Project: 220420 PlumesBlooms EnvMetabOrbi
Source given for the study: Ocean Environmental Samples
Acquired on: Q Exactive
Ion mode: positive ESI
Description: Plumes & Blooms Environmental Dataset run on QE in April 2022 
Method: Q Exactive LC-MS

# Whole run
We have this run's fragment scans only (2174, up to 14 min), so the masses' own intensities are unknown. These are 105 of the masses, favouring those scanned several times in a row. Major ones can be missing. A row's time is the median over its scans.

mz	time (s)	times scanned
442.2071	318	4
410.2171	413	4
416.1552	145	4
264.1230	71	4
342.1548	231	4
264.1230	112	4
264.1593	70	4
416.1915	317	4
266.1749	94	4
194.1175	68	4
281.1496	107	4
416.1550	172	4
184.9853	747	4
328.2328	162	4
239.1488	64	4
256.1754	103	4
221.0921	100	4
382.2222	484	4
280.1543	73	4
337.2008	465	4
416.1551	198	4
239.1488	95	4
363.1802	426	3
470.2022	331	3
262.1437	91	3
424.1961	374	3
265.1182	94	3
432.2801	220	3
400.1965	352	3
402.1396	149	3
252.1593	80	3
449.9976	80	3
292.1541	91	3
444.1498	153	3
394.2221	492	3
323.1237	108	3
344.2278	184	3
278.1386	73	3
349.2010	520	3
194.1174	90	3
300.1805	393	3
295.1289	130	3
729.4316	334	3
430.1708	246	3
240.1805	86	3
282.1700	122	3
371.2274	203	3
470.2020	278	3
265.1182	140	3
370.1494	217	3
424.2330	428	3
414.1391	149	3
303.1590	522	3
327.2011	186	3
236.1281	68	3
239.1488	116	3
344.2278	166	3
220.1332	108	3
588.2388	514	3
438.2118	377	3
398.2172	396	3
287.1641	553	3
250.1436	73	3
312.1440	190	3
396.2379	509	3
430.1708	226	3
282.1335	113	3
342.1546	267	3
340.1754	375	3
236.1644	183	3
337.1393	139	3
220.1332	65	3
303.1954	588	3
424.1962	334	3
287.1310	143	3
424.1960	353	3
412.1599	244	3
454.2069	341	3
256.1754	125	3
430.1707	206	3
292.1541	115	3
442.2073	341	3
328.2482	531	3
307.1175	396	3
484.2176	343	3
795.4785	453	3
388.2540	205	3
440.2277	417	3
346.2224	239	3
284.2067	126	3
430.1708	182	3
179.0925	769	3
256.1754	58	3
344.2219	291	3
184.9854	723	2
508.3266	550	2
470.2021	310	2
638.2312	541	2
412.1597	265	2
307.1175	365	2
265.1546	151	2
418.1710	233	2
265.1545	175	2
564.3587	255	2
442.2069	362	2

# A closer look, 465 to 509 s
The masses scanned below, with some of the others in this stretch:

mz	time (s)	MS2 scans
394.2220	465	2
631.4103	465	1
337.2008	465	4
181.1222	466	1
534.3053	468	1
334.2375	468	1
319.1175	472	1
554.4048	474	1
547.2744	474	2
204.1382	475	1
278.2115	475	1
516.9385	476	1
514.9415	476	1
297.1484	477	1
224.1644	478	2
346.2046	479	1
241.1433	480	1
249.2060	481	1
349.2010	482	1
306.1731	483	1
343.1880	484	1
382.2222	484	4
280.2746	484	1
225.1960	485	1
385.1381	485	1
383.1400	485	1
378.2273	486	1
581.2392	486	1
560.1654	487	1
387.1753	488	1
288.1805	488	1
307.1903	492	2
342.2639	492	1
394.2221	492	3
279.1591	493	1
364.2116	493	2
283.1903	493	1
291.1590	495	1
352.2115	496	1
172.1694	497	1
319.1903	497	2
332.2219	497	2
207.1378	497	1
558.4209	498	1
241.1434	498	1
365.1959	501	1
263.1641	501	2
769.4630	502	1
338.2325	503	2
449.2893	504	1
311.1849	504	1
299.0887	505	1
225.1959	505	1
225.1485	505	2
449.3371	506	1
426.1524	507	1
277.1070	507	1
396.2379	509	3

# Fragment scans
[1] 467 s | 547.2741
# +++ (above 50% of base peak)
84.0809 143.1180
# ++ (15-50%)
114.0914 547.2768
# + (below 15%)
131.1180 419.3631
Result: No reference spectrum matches. Candidate ion formulas, none certain: C39H35N2O+, score 0.57; C20H44N4O11P+, score 0.10. The first would be C39H34N2O as [M+H]+. Under C39H35N2O+: assigned ions: 143.1180 C7H15N2O+, 114.0914 C6H12NO+, 84.0809 C5H10N+.

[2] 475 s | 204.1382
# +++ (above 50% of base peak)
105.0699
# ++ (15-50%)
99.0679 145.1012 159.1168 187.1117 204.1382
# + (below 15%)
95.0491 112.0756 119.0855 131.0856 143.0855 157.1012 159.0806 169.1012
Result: The ion is C13H18NO+. Estimated probability 1.00.
Peak assignments: m/z 95.0491 C6H7O+; m/z 105.0699 C8H9+ loss of C5H9NO; m/z 143.0855 C11H11+ loss of C2H7NO; m/z 157.1012 C12H13+ loss of CH5NO; m/z 159.1168 C12H15+ loss of CH3NO; m/z 169.1012 C13H13+ loss of H2O + NH3; m/z 187.1117 C13H15O+ loss of NH3; m/z 204.1382 C13H18NO+ (precursor)

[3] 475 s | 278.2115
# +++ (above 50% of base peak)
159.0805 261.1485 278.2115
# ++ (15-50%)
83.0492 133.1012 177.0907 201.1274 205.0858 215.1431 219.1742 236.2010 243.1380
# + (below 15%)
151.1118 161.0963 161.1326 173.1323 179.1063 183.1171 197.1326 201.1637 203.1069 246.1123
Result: Best ion formula, uncertain: C17H28NO2+. This scan alone may not settle the call.

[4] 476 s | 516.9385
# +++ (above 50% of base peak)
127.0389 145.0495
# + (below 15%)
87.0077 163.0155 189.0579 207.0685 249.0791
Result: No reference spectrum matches. No confident formula. Fragments with one fitting formula: 145.0495 C6H9O4+, 127.0389 C6H7O3+, 87.0077 C3H3O3+.

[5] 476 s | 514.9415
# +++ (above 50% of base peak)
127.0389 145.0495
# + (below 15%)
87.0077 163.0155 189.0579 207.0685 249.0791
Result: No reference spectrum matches. No confident formula. Fragments with one fitting formula: 145.0495 C6H9O4+, 127.0389 C6H7O3+, 87.0077 C3H3O3+.

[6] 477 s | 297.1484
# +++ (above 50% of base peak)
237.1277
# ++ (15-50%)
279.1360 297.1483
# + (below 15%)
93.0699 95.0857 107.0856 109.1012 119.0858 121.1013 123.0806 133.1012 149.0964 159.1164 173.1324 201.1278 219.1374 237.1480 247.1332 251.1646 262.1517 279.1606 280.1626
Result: The ion is C19H21O3+. Estimated probability 1.00.
Peak assignments: m/z 93.0699 C7H9+; m/z 95.0857 C7H11+; m/z 107.0856 C8H11+; m/z 109.1012 C8H13+; m/z 119.0858 C9H11+; m/z 121.1013 C9H13+; m/z 123.0806 C8H11O+; m/z 149.0964 C10H13O+; m/z 159.1164 C12H15+; m/z 173.1324 C13H17+; m/z 201.1278 C14H17O+ loss of C5H4O2; m/z 237.1277 C17H17O+ loss of C2H4O2; m/z 247.1332 C15H19O3+ loss of C4H2; m/z 297.1483 C19H21O3+ (precursor)

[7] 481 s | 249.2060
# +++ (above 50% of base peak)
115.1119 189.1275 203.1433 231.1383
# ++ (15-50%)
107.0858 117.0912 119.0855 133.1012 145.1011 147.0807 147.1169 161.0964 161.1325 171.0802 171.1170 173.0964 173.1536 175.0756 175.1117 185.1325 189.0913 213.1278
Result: Best ion formula, uncertain: C13H29O4+. This scan alone may not settle the call. Much of the strong signal is not assigned to this ion.

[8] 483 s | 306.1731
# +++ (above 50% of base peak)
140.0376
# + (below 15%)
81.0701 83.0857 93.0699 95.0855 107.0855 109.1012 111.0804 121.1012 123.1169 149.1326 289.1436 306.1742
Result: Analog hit: FA 11:1 amide of taurine | [M+H]+ | delta +14.0157 | +CH2. So [M+H]+ of C14H27NO4S. Most simply one more CH2 (methylated form or homolog), position undetermined. The formula is firmer than the structure.
Peak assignments: m/z 81.0701 C6H9+; m/z 83.0857 C6H11+; m/z 93.0699 C7H9+; m/z 95.0855 C7H11+; m/z 107.0855 C8H11+; m/z 109.1012 C8H13+; m/z 111.0804 C7H11O+; m/z 121.1012 C9H13+; m/z 123.1169 C9H15+; m/z 140.0376 C3H10NO3S+; m/z 149.1326 C11H17+; m/z 306.1742 C14H28NO4S+ (precursor)

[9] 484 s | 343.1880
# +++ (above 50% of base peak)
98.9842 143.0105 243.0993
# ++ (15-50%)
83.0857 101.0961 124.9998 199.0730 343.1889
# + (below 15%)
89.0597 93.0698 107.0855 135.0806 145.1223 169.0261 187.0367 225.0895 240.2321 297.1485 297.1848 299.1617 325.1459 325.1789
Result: Tentatively bis(2-butoxyethyl) 2-hydroxyethyl phosphate, CCCCOCCOP(=O)(OCCO)OCCOCCCC (C14H31O7P, [M+H]+). Estimated probability 0.63. Likely class: Organic phosphoric acids and derivatives.
Peak assignments: m/z 83.0857 C6H11+; m/z 89.0597 C4H9O2+; m/z 98.9842 H4O4P+; m/z 101.0961 C6H13O+; m/z 124.9998 C2H6O4P+; m/z 143.0105 C2H8O5P+; m/z 169.0261 C4H10O5P+; m/z 187.0367 C4H12O6P+; m/z 199.0730 C6H16O5P+; m/z 243.0993 C8H20O6P+; m/z 299.1617 C12H28O6P+ loss of C2H4O; m/z 343.1889 C14H32O7P+ (precursor)
Possible structures for C14H31O7P [M+H]+ (probability): bis(2-butoxyethyl) 2-hydroxyethyl phosphate, CCCCOCCOP(=O)(OCCO)OCCOCCCC, p=63%; CCCCOCCOCCOP(=O)(O)OCCOCCCC (in silico), p=5%; other, p=32%

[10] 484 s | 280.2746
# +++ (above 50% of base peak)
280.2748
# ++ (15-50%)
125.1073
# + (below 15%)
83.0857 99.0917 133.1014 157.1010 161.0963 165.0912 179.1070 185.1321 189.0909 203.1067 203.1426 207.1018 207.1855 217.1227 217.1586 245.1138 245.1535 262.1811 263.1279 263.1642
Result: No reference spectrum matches. No confident formula. Fragments with one fitting formula: 125.1073 C7H13N2+, 99.0917 C5H11N2+, 83.0857 C6H11+.

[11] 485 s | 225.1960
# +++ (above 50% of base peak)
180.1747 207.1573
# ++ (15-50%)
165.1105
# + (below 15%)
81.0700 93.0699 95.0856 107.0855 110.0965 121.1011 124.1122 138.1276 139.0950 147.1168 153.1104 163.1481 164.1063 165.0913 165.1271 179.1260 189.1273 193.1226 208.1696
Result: The ion is C13H25N2O+.

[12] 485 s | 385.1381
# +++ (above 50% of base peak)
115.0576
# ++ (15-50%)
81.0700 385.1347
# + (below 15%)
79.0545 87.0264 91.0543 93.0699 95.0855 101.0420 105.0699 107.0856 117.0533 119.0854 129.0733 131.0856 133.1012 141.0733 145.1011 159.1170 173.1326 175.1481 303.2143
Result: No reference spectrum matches. Candidate ion formulas, none certain: C22H26O2PS+, score 0.08. Fragments with one fitting formula: 119.0854 C9H11+, 105.0699 C8H9+, 95.0855 C7H11+, 93.0699 C7H9+, 81.0700 C6H9+, 79.0545 C6H7+.

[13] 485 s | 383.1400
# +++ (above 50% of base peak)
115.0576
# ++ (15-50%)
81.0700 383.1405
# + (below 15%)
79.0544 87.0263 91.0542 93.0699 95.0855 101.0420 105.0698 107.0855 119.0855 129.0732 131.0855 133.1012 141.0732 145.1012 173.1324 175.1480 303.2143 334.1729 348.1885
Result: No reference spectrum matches. No confident formula. Fragments with one fitting formula: 173.1324 C13H17+, 131.0855 C10H11+, 119.0855 C9H11+, 107.0855 C8H11+, 105.0698 C8H9+, 95.0855 C7H11+, 93.0699 C7H9+, 91.0542 C7H7+, 81.0700 C6H9+, 79.0544 C6H7+.

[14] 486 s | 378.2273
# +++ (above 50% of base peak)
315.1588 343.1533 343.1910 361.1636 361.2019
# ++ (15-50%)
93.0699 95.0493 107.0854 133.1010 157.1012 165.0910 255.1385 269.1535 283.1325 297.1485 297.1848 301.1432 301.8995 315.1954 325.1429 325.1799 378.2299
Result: Ion C21H32NO5+, likely [M+NH4]+ of C21H28O5; structure open. Estimated probability 0.97.
Peak assignments: m/z 93.0699 C7H9+; m/z 95.0493 C6H7O+; m/z 107.0854 C8H11+; m/z 157.1012 C12H13+; m/z 165.0910 C10H13O2+; m/z 269.1535 C18H21O2+; m/z 283.1325 C18H19O3+; m/z 297.1485 C19H21O3+; m/z 297.1848 C20H25O2+; m/z 301.1432 C18H21O4+; m/z 315.1588 C19H23O4+; m/z 315.1954 C20H27O3+ loss of CH5NO2; m/z 325.1799 C21H25O3+ loss of 2 H2O + NH3; m/z 343.1910 C21H27O4+ loss of H2O + NH3; m/z 361.2019 C21H29O5+ loss of NH3; m/z 378.2299 C21H32NO5+ (precursor)

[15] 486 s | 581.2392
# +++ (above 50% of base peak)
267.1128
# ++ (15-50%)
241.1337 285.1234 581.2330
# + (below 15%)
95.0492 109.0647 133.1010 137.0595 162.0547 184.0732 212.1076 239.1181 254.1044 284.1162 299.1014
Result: Best ion formula, uncertain: C33H33N4O6+. Estimated probability 0.86.
Peak assignments: m/z 212.1076 C14H14NO+; m/z 239.1181 C15H15N2O+; m/z 241.1337 C15H17N2O+; m/z 254.1044 C15H14N2O2+•; m/z 267.1128 C16H15N2O2+; m/z 285.1234 C16H17N2O3+; m/z 581.2330 C33H33N4O6+ (precursor)

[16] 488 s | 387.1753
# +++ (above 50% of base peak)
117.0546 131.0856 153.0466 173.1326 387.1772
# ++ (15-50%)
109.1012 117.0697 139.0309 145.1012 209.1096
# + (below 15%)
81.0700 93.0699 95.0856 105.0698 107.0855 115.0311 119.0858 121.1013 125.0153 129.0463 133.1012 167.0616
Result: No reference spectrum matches. Candidate ion formulas, none certain: C19H32O4PS+, score 0.50. Fragments with one fitting formula: 173.1326 C13H17+, 131.0856 C10H11+, 121.1013 C9H13+, 119.0858 C9H11+, 117.0697 C9H9+, 117.0546 C5H9O3+, 109.1012 C8H13+, 107.0855 C8H11+, 105.0698 C8H9+, 95.0856 C7H11+, 93.0699 C7H9+, 81.0700 C6H9+.

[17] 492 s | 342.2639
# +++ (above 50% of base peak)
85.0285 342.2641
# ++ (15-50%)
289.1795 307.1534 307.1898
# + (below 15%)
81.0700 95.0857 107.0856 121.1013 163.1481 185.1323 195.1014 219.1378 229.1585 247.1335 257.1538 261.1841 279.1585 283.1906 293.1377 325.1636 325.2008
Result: Best ion formula, uncertain: C19H36NO4+. Estimated probability 0.69. Likely class: Fatty Acyls.
Peak assignments: m/z 81.0700 C6H9+; m/z 85.0285 C4H5O2+; m/z 95.0857 C7H11+; m/z 107.0856 C8H11+; m/z 121.1013 C9H13+; m/z 163.1481 C12H19+; m/z 185.1323 C14H17+; m/z 229.1585 C16H21O+; m/z 261.1841 C17H25O2+; m/z 283.1906 C16H27O4+ loss of C3H9N; m/z 342.2641 C19H36NO4+ (precursor)

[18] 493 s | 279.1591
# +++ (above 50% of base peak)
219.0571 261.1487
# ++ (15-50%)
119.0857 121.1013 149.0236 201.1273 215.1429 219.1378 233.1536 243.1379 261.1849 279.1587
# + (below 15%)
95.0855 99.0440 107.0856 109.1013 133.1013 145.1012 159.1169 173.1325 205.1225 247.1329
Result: Ion C16H23O4+, likely [M+H]+ of C16H22O4; structure open. Estimated probability 0.95.
Peak assignments: m/z 95.0855 C7H11+; m/z 99.0440 C5H7O2+; m/z 107.0856 C8H11+; m/z 109.1013 C8H13+; m/z 119.0857 C9H11+; m/z 121.1013 C9H13+; m/z 149.0236 C8H5O3+; m/z 159.1169 C12H15+; m/z 173.1325 C13H17+; m/z 201.1273 C14H17O+ loss of C2H6O3; m/z 205.1225 C13H17O2+ loss of C3H6O2; m/z 215.1429 C15H19O+ loss of CH2O2 + H2O; m/z 219.1378 C14H19O2+ loss of C2H4O2; m/z 233.1536 C15H21O2+ loss of CH2O2; m/z 243.1379 C16H19O2+ loss of 2 H2O; m/z 247.1329 C15H19O3+ loss of CH4O; m/z 261.1487 C16H21O3+ loss of H2O; m/z 279.1587 C16H23O4+ (precursor)

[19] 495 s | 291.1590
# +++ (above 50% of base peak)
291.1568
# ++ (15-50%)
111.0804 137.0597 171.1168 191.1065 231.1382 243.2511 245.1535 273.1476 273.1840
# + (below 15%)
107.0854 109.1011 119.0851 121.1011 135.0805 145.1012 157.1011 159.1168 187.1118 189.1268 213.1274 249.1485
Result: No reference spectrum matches. No confident formula. Losses from the precursor: H2O to 273.1476, C2H2O to 249.1485, CH2O2 to 245.1535, C2H4O2 to 231.1382. Fragments with one fitting formula: 171.1168 C13H15+, 159.1168 C12H15+, 157.1011 C12H13+, 137.0597 C8H9O2+, 135.0805 C9H11O+, 121.1011 C9H13+, 119.0851 C9H11+, 111.0804 C7H11O+, 109.1011 C8H13+, 107.0854 C8H11+.

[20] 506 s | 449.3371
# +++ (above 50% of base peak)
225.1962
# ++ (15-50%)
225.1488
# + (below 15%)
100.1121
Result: Best ion formula, uncertain: C26H45N2O4+. Estimated probability 0.64.
Peak assignments: m/z 100.1121 C6H14N+; m/z 225.1488 C13H21O3+; m/z 225.1962 C13H25N2O+

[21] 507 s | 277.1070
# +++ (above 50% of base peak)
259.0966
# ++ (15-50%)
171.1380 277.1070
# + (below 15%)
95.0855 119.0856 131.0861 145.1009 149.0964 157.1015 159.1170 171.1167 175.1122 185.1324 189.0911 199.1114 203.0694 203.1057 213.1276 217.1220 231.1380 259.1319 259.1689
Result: Ion C15H17O5+, likely [M+H]+ of C15H16O5; structure open. Estimated probability 0.93.
Peak assignments: m/z 259.0966 C15H15O4+ loss of H2O; m/z 277.1070 C15H17O5+ (precursor)

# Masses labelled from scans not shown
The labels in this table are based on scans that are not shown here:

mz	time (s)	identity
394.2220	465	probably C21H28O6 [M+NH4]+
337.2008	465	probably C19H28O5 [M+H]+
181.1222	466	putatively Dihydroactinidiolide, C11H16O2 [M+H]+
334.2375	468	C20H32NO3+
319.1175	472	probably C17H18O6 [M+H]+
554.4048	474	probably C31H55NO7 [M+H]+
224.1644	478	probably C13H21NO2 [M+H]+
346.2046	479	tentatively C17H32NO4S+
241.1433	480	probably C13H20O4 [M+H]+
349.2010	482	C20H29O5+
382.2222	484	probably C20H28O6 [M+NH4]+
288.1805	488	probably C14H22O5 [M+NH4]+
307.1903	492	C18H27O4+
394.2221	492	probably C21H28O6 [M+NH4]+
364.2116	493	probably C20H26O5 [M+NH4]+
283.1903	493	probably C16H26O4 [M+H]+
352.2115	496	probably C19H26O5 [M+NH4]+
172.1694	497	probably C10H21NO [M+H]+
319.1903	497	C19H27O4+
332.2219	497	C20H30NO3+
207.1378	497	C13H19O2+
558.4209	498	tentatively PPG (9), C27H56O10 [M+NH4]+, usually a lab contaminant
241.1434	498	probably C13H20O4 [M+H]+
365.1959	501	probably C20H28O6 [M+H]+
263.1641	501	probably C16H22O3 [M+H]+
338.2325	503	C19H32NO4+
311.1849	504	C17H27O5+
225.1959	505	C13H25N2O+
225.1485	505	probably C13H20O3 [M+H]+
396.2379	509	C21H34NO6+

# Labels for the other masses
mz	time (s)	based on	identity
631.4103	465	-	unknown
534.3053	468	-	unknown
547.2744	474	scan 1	unknown
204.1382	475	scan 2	C13H18NO+
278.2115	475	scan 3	tentatively C17H28NO2+
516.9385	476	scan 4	unknown
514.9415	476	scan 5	unknown
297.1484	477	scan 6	C19H21O3+
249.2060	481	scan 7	tentatively C13H29O4+ (the spectrum may be mixed)
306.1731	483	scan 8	probably C14H27NO4S [M+H]+
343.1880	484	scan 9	tentatively bis(2-butoxyethyl) 2-hydroxyethyl phosphate, C14H31O7P [M+H]+, usually a lab contaminant
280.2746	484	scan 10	unknown
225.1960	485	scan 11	probably C13H25N2O+
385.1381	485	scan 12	unknown
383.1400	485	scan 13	unknown
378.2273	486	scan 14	probably C21H28O5 [M+NH4]+
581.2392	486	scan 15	tentatively C33H33N4O6+
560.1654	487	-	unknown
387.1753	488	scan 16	unknown
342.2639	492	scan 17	tentatively C19H36NO4+
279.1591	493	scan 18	probably C16H22O4 [M+H]+
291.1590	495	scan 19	unknown
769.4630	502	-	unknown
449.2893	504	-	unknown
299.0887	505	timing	probably [M+Na]+ of the molecule that gives 277.1070 (C15H16O5)
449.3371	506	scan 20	tentatively C26H45N2O4+
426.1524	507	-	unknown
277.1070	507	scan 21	probably C15H16O5 [M+H]+

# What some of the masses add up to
- At 507 s, 2 masses probably come from one molecule, C15H16O5: 277.1070 [M+H]+ and 299.0887 [M+Na]+.